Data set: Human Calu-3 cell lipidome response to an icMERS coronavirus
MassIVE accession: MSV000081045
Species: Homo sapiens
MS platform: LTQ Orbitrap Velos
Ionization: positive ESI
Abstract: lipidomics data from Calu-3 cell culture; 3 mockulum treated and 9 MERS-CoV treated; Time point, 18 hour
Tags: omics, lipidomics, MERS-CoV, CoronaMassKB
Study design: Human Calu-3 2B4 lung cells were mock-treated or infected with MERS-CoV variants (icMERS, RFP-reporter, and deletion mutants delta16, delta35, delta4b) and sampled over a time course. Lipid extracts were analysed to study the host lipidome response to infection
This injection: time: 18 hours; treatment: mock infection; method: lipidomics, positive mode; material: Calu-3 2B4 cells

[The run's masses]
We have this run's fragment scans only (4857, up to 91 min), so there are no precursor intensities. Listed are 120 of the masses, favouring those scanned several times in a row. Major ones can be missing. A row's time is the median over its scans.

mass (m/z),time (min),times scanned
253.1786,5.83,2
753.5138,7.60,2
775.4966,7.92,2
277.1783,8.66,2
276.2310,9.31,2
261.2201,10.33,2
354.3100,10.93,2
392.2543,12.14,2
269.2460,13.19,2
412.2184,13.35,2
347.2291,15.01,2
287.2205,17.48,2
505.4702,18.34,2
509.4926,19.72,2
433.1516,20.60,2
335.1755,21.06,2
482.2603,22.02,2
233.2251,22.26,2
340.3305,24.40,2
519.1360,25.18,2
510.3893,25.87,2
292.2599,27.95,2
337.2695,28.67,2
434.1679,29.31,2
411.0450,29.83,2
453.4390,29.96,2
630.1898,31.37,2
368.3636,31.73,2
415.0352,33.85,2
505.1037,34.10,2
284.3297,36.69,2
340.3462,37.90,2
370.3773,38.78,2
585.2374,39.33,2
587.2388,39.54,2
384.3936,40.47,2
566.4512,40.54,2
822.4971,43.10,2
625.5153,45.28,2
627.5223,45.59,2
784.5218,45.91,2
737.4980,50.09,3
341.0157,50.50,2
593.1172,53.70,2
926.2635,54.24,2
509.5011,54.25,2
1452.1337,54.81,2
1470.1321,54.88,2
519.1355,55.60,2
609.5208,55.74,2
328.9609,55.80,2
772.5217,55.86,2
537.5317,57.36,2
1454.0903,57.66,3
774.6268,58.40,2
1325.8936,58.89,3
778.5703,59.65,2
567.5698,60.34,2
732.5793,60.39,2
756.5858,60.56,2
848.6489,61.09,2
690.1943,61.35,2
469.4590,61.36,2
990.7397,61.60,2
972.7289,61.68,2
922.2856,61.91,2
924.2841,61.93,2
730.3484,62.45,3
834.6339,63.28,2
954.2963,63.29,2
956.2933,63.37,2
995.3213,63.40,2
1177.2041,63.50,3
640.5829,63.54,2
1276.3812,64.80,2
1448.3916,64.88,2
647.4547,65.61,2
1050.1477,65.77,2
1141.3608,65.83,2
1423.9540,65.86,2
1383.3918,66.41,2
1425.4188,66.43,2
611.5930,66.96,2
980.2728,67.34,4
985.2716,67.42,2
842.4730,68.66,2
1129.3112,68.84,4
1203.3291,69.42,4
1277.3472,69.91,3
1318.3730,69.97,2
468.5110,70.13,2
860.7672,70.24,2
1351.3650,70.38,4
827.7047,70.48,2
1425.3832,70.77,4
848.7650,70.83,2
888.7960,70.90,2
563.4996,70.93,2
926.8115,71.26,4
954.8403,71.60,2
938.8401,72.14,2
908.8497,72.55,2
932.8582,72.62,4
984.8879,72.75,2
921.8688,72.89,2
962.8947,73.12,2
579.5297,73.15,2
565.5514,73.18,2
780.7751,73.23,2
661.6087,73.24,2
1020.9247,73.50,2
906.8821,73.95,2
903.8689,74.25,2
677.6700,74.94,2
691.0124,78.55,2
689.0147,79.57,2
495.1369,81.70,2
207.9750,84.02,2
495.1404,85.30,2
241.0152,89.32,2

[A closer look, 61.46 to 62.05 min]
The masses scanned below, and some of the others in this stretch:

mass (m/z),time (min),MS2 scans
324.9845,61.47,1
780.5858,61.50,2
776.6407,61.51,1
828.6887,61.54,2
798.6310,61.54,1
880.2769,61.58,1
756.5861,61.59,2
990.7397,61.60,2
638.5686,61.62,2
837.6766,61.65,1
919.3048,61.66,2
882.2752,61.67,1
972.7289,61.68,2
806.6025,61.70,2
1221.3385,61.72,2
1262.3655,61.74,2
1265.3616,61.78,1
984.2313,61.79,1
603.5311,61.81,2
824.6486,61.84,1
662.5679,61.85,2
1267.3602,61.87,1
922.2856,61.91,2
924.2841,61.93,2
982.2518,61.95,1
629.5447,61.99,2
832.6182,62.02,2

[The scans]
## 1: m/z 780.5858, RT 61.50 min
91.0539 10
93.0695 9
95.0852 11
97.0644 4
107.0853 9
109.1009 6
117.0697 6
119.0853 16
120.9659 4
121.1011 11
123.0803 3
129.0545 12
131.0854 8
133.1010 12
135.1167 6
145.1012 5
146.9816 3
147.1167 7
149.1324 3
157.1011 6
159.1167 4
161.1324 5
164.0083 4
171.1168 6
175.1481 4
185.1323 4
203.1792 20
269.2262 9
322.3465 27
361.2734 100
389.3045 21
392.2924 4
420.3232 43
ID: Composition C45H83NO7P+; not identified further. (p = 1.00).
Fragment ions:
- 91.0539 C7H7+
- 93.0695 C7H9+
- 95.0852 C7H11+
- 107.0853 C8H11+
- 109.1009 C8H13+
- 117.0697 C9H9+
- 119.0853 C9H11+
- 121.1011 C9H13+
- 129.0545 C6H9O3+
- 131.0854 C10H11+
- 133.1010 C10H13+
- 135.1167 C10H15+
- 145.1012 C11H13+
- 147.1167 C11H15+
- 157.1011 C12H13+
- 161.1324 C12H17+
- 171.1168 C13H15+
- 175.1481 C13H19+
- 185.1323 C14H17+
- 203.1792 C15H23+
- 269.2262 C20H29+
- 322.3465 C22H44N+
- 361.2734 C23H37O3+
- 389.3045 C25H41O3+
- 420.3232 C22H47NO4P+

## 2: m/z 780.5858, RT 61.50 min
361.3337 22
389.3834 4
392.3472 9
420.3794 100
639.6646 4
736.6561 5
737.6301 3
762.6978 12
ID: Composition C45H83NO7P+; not identified further. This scan alone may not settle the call.

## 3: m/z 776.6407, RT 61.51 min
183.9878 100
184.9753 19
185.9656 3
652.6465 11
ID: Best ion formula, uncertain: C44H89NO7P+. The selected precursor is its M+2 isotope peak.

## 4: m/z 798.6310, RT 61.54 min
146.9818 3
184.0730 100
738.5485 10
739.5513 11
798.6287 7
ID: A weak lead: PC O-38:3, C46H88NO7P, [M+H]+. This scan alone may not settle the call. (p = 0.64).
Fragment ions:
- 184.0730 C5H15NO4P+
- 798.6287 C46H89NO7P+ (precursor)

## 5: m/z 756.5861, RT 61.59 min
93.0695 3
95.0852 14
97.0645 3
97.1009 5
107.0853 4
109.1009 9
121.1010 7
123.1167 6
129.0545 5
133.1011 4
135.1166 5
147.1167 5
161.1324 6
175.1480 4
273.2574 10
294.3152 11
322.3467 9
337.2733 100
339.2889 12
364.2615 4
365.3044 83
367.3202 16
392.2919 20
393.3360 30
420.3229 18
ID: Composition C43H83NO7P+; not identified further. (p = 1.00).
Fragment ions:
- 95.0852 C7H11+
- 97.1009 C7H13+
- 109.1009 C8H13+
- 121.1010 C9H13+
- 123.1167 C9H15+
- 129.0545 C6H9O3+
- 133.1011 C10H13+
- 135.1166 C10H15+
- 147.1167 C11H15+
- 161.1324 C12H17+
- 273.2574 C20H33+
- 294.3152 C20H40N+
- 322.3467 C22H44N+
- 337.2733 C21H37O3+
- 339.2889 C21H39O3+
- 365.3044 C23H41O3+
- 367.3202 C23H43O3+
- 392.2919 C20H43NO4P+
- 393.3360 C25H45O3+
- 420.3229 C22H47NO4P+

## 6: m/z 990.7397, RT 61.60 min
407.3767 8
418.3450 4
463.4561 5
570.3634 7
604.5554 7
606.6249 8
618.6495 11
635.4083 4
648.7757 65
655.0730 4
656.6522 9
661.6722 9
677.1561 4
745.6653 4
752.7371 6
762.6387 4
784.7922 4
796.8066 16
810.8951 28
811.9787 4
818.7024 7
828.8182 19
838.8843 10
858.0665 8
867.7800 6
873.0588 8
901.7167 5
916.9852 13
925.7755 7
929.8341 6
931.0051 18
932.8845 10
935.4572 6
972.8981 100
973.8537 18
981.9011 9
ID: Best ion formula, uncertain: C54H104NO14+. This ion alone may not settle the call.

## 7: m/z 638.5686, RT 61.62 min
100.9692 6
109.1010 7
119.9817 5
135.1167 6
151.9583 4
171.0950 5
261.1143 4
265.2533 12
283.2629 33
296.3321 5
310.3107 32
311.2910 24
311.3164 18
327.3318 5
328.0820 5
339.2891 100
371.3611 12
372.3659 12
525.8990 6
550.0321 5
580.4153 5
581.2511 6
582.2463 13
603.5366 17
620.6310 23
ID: Composition C39H76NO5+; not identified further. (p = 1.00).
Fragment ions:
- 109.1010 C8H13+
- 135.1167 C10H15+
- 265.2533 C18H33O+
- 283.2629 C18H35O2+
- 296.3321 C20H42N+
- 310.3107 C20H40NO+
- 339.2891 C21H39O3+
- 603.5366 C39H71O4+ (loss of H2O + NH3)

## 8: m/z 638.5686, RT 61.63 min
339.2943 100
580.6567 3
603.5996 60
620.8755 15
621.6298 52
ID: Best ion formula, uncertain: C39H76NO5+. Much of the strong signal is not assigned to this ion.

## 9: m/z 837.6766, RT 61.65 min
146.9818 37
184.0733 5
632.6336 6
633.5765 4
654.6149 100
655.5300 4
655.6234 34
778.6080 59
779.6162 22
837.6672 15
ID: C47H95N2NaO6P+; most likely C47H95N2O6P as [M+Na]+. No structure assigned. (p = 0.99).
Fragment ions:
- 146.9818 C2H5NaO4P+
- 778.6080 C44H86NNaO6P+ (loss of C3H9N)

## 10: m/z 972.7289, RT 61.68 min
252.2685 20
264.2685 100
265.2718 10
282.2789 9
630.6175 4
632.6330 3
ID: C54H102NO13+; most likely C54H101NO13 as [M+H]+. No structure assigned. (p = 0.98).
Fragment ions:
- 252.2685 C17H34N+
- 264.2685 C18H34N+
- 282.2789 C18H36NO+

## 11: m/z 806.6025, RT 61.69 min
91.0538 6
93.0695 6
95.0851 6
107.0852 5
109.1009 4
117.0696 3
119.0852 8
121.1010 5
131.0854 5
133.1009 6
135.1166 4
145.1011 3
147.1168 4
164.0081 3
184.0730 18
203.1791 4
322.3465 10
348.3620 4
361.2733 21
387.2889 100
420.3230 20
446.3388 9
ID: Composition C47H85NO7P+; not identified further. (p = 0.99).
Fragment ions:
- 91.0538 C7H7+
- 93.0695 C7H9+
- 95.0851 C7H11+
- 107.0852 C8H11+
- 119.0852 C9H11+
- 121.1010 C9H13+
- 131.0854 C10H11+
- 133.1009 C10H13+
- 135.1166 C10H15+
- 184.0730 C5H15NO4P+
- 322.3465 C22H44N+
- 361.2733 C23H37O3+
- 387.2889 C25H39O3+
- 420.3230 C22H47NO4P+
- 446.3388 C24H49NO4P+

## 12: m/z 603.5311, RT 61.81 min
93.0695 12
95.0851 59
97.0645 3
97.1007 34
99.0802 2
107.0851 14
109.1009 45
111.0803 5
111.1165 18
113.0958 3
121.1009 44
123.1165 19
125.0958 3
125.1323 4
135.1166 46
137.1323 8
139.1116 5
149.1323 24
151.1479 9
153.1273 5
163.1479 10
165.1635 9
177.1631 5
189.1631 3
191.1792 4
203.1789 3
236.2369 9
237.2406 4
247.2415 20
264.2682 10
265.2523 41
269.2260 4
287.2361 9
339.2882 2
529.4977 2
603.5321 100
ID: C39H71O4+; most likely C39H72O5 as [M+H-H2O]+. No structure assigned. (p = 0.96).
Fragment ions:
- 93.0695 C7H9+
- 95.0851 C7H11+
- 97.0645 C6H9O+
- 97.1007 C7H13+
- 107.0851 C8H11+
- 109.1009 C8H13+
- 111.0803 C7H11O+
- 111.1165 C8H15+
- 113.0958 C7H13O+
- 121.1009 C9H13+
- 123.1165 C9H15+
- 125.0958 C8H13O+
- 125.1323 C9H17+
- 135.1166 C10H15+
- 137.1323 C10H17+
- 139.1116 C9H15O+
- 149.1323 C11H17+
- 151.1479 C11H19+
- 153.1273 C10H17O+
- 163.1479 C12H19+
- 165.1635 C12H21+
- 177.1631 C13H21+
- 189.1631 C14H21+
- 191.1792 C14H23+
- 203.1789 C15H23+
- 247.2415 C18H31+
- 265.2523 C18H33O+
- 269.2260 C20H29+
- 287.2361 C20H31O+
- 339.2882 C21H39O3+
- 529.4977 C36H65O2+ (loss of C3H6O2)
- 603.5321 C39H71O4+ (precursor)

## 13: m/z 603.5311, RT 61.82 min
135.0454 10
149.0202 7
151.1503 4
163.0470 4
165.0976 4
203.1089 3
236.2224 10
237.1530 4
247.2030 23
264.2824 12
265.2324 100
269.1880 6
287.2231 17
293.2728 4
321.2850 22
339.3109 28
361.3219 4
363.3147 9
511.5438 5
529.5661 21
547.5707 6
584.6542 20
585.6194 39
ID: Best ion formula, uncertain: C39H71O4+. Much of the strong signal is not assigned to this ion.

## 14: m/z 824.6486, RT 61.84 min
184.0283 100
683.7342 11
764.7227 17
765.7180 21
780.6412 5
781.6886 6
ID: Best ion formula, uncertain: C48H91NO7P+. This scan alone may not settle the call. (p = 0.70).
Fragment ions:
- 184.0283 C8H9O3P+•

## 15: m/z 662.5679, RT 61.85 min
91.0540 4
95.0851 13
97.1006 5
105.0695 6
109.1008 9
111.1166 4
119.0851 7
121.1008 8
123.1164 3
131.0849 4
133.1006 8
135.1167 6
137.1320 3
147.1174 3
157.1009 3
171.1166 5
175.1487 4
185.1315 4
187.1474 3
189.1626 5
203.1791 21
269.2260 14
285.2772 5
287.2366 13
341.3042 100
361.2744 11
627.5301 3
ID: The fragments point to diacylglycerol: DG 18:0_20:4, C41H72O5, [M+NH4]+.
Fragment ions:
- 91.0540 C7H7+
- 95.0851 C7H11+
- 97.1006 C7H13+
- 105.0695 C8H9+
- 109.1008 C8H13+
- 119.0851 C9H11+
- 121.1008 C9H13+
- 131.0849 C10H11+
- 133.1006 C10H13+
- 135.1167 C10H15+
- 171.1166 C13H15+
- 189.1626 C14H21+
- 203.1791 C15H23+
- 269.2260 C20H29+
- 285.2772 C18H37O2+
- 287.2366 C20H31O+
- 341.3042 C21H41O3+
- 361.2744 C23H37O3+

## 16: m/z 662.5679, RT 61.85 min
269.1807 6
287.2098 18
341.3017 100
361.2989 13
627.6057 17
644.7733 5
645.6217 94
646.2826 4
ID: Best ion formula, uncertain: C41H76NO5+.

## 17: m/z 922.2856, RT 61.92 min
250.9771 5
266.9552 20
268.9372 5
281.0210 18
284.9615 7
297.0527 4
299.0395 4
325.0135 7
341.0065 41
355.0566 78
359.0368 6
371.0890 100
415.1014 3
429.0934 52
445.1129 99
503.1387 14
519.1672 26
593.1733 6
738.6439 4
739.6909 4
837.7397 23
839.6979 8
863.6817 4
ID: Likely siloxane background ion. This scan alone may not settle the call. (p = 0.93)

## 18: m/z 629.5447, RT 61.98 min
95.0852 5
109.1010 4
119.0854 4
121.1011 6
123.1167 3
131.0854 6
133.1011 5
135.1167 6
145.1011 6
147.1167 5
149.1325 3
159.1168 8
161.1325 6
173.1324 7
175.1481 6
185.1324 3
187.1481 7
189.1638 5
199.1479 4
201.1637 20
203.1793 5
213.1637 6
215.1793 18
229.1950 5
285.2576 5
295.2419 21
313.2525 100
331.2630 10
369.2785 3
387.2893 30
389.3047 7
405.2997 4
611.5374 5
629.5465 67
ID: Composition C41H73O4+; not identified further. (p = 1.00).
Fragment ions:
- 95.0852 C7H11+
- 109.1010 C8H13+
- 121.1011 C9H13+
- 131.0854 C10H11+
- 133.1011 C10H13+
- 135.1167 C10H15+
- 145.1011 C11H13+
- 147.1167 C11H15+
- 159.1168 C12H15+
- 161.1325 C12H17+
- 173.1324 C13H17+
- 175.1481 C13H19+
- 187.1481 C14H19+
- 189.1638 C14H21+
- 199.1479 C15H19+
- 201.1637 C15H21+
- 203.1793 C15H23+
- 213.1637 C16H21+
- 215.1793 C16H23+
- 229.1950 C17H25+
- 285.2576 C21H33+
- 295.2419 C22H31+
- 313.2525 C22H33O+
- 331.2630 C22H35O2+
- 387.2893 C25H39O3+
- 389.3047 C25H41O3+
- 405.2997 C25H41O4+
- 611.5374 C41H71O3+ (loss of H2O)
- 629.5465 C41H73O4+ (precursor)

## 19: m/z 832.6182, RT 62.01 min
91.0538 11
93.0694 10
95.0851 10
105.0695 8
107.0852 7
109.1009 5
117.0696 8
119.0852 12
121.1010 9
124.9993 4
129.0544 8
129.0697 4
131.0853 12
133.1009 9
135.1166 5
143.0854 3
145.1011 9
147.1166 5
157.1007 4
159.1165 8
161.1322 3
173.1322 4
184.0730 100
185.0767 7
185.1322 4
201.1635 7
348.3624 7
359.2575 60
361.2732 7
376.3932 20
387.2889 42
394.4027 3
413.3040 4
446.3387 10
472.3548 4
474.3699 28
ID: Best ion formula, uncertain: C49H87NO7P+. (p = 0.59).
Fragment ions:
- 91.0538 C7H7+
- 93.0694 C7H9+
- 95.0851 C7H11+
- 105.0695 C8H9+
- 107.0852 C8H11+
- 109.1009 C8H13+
- 117.0696 C9H9+
- 119.0852 C9H11+
- 121.1010 C9H13+
- 129.0544 C6H9O3+
- 129.0697 C10H9+
- 131.0853 C10H11+
- 133.1009 C10H13+
- 135.1166 C10H15+
- 145.1011 C11H13+
- 147.1166 C11H15+
- 159.1165 C12H15+
- 173.1322 C13H17+
- 184.0730 C5H15NO4P+
- 201.1635 C15H21+
- 348.3624 C24H46N+
- 359.2575 C23H35O3+
- 361.2732 C23H37O3+
- 376.3932 C26H50N+
- 387.2889 C25H39O3+
- 446.3387 C24H49NO4P+
- 474.3699 C26H53NO4P+

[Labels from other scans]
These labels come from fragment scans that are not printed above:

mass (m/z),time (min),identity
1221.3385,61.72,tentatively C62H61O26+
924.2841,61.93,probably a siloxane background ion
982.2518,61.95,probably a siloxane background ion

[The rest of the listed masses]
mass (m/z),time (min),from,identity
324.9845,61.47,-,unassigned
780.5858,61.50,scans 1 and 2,C45H83NO7P+
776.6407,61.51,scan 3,perhaps an isotope peak of C44H89NO7P+
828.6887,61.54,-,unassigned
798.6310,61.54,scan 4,"tentatively PC O-38:3, C46H88NO7P [M+H]+"
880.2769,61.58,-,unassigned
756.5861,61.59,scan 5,C43H83NO7P+
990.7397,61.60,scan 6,tentatively C54H104NO14+
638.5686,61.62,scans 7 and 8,C39H76NO5+
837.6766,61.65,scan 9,probably C47H95N2O6P [M+Na]+
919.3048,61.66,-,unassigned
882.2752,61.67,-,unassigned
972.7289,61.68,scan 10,probably C54H101NO13 [M+H]+
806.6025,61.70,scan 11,C47H85NO7P+
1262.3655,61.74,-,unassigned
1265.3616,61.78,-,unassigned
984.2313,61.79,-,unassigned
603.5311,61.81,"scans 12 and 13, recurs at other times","probably C39H72O5 [M+H-H2O]+ (perhaps background, or a peak's tail)"
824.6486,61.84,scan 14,tentatively C48H91NO7P+
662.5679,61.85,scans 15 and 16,"DG 18:0_20:4, C41H72O5 [M+NH4]+"
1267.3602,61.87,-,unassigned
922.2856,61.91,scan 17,probably a siloxane background ion
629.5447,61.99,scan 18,C41H73O4+
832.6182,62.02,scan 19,tentatively C49H87NO7P+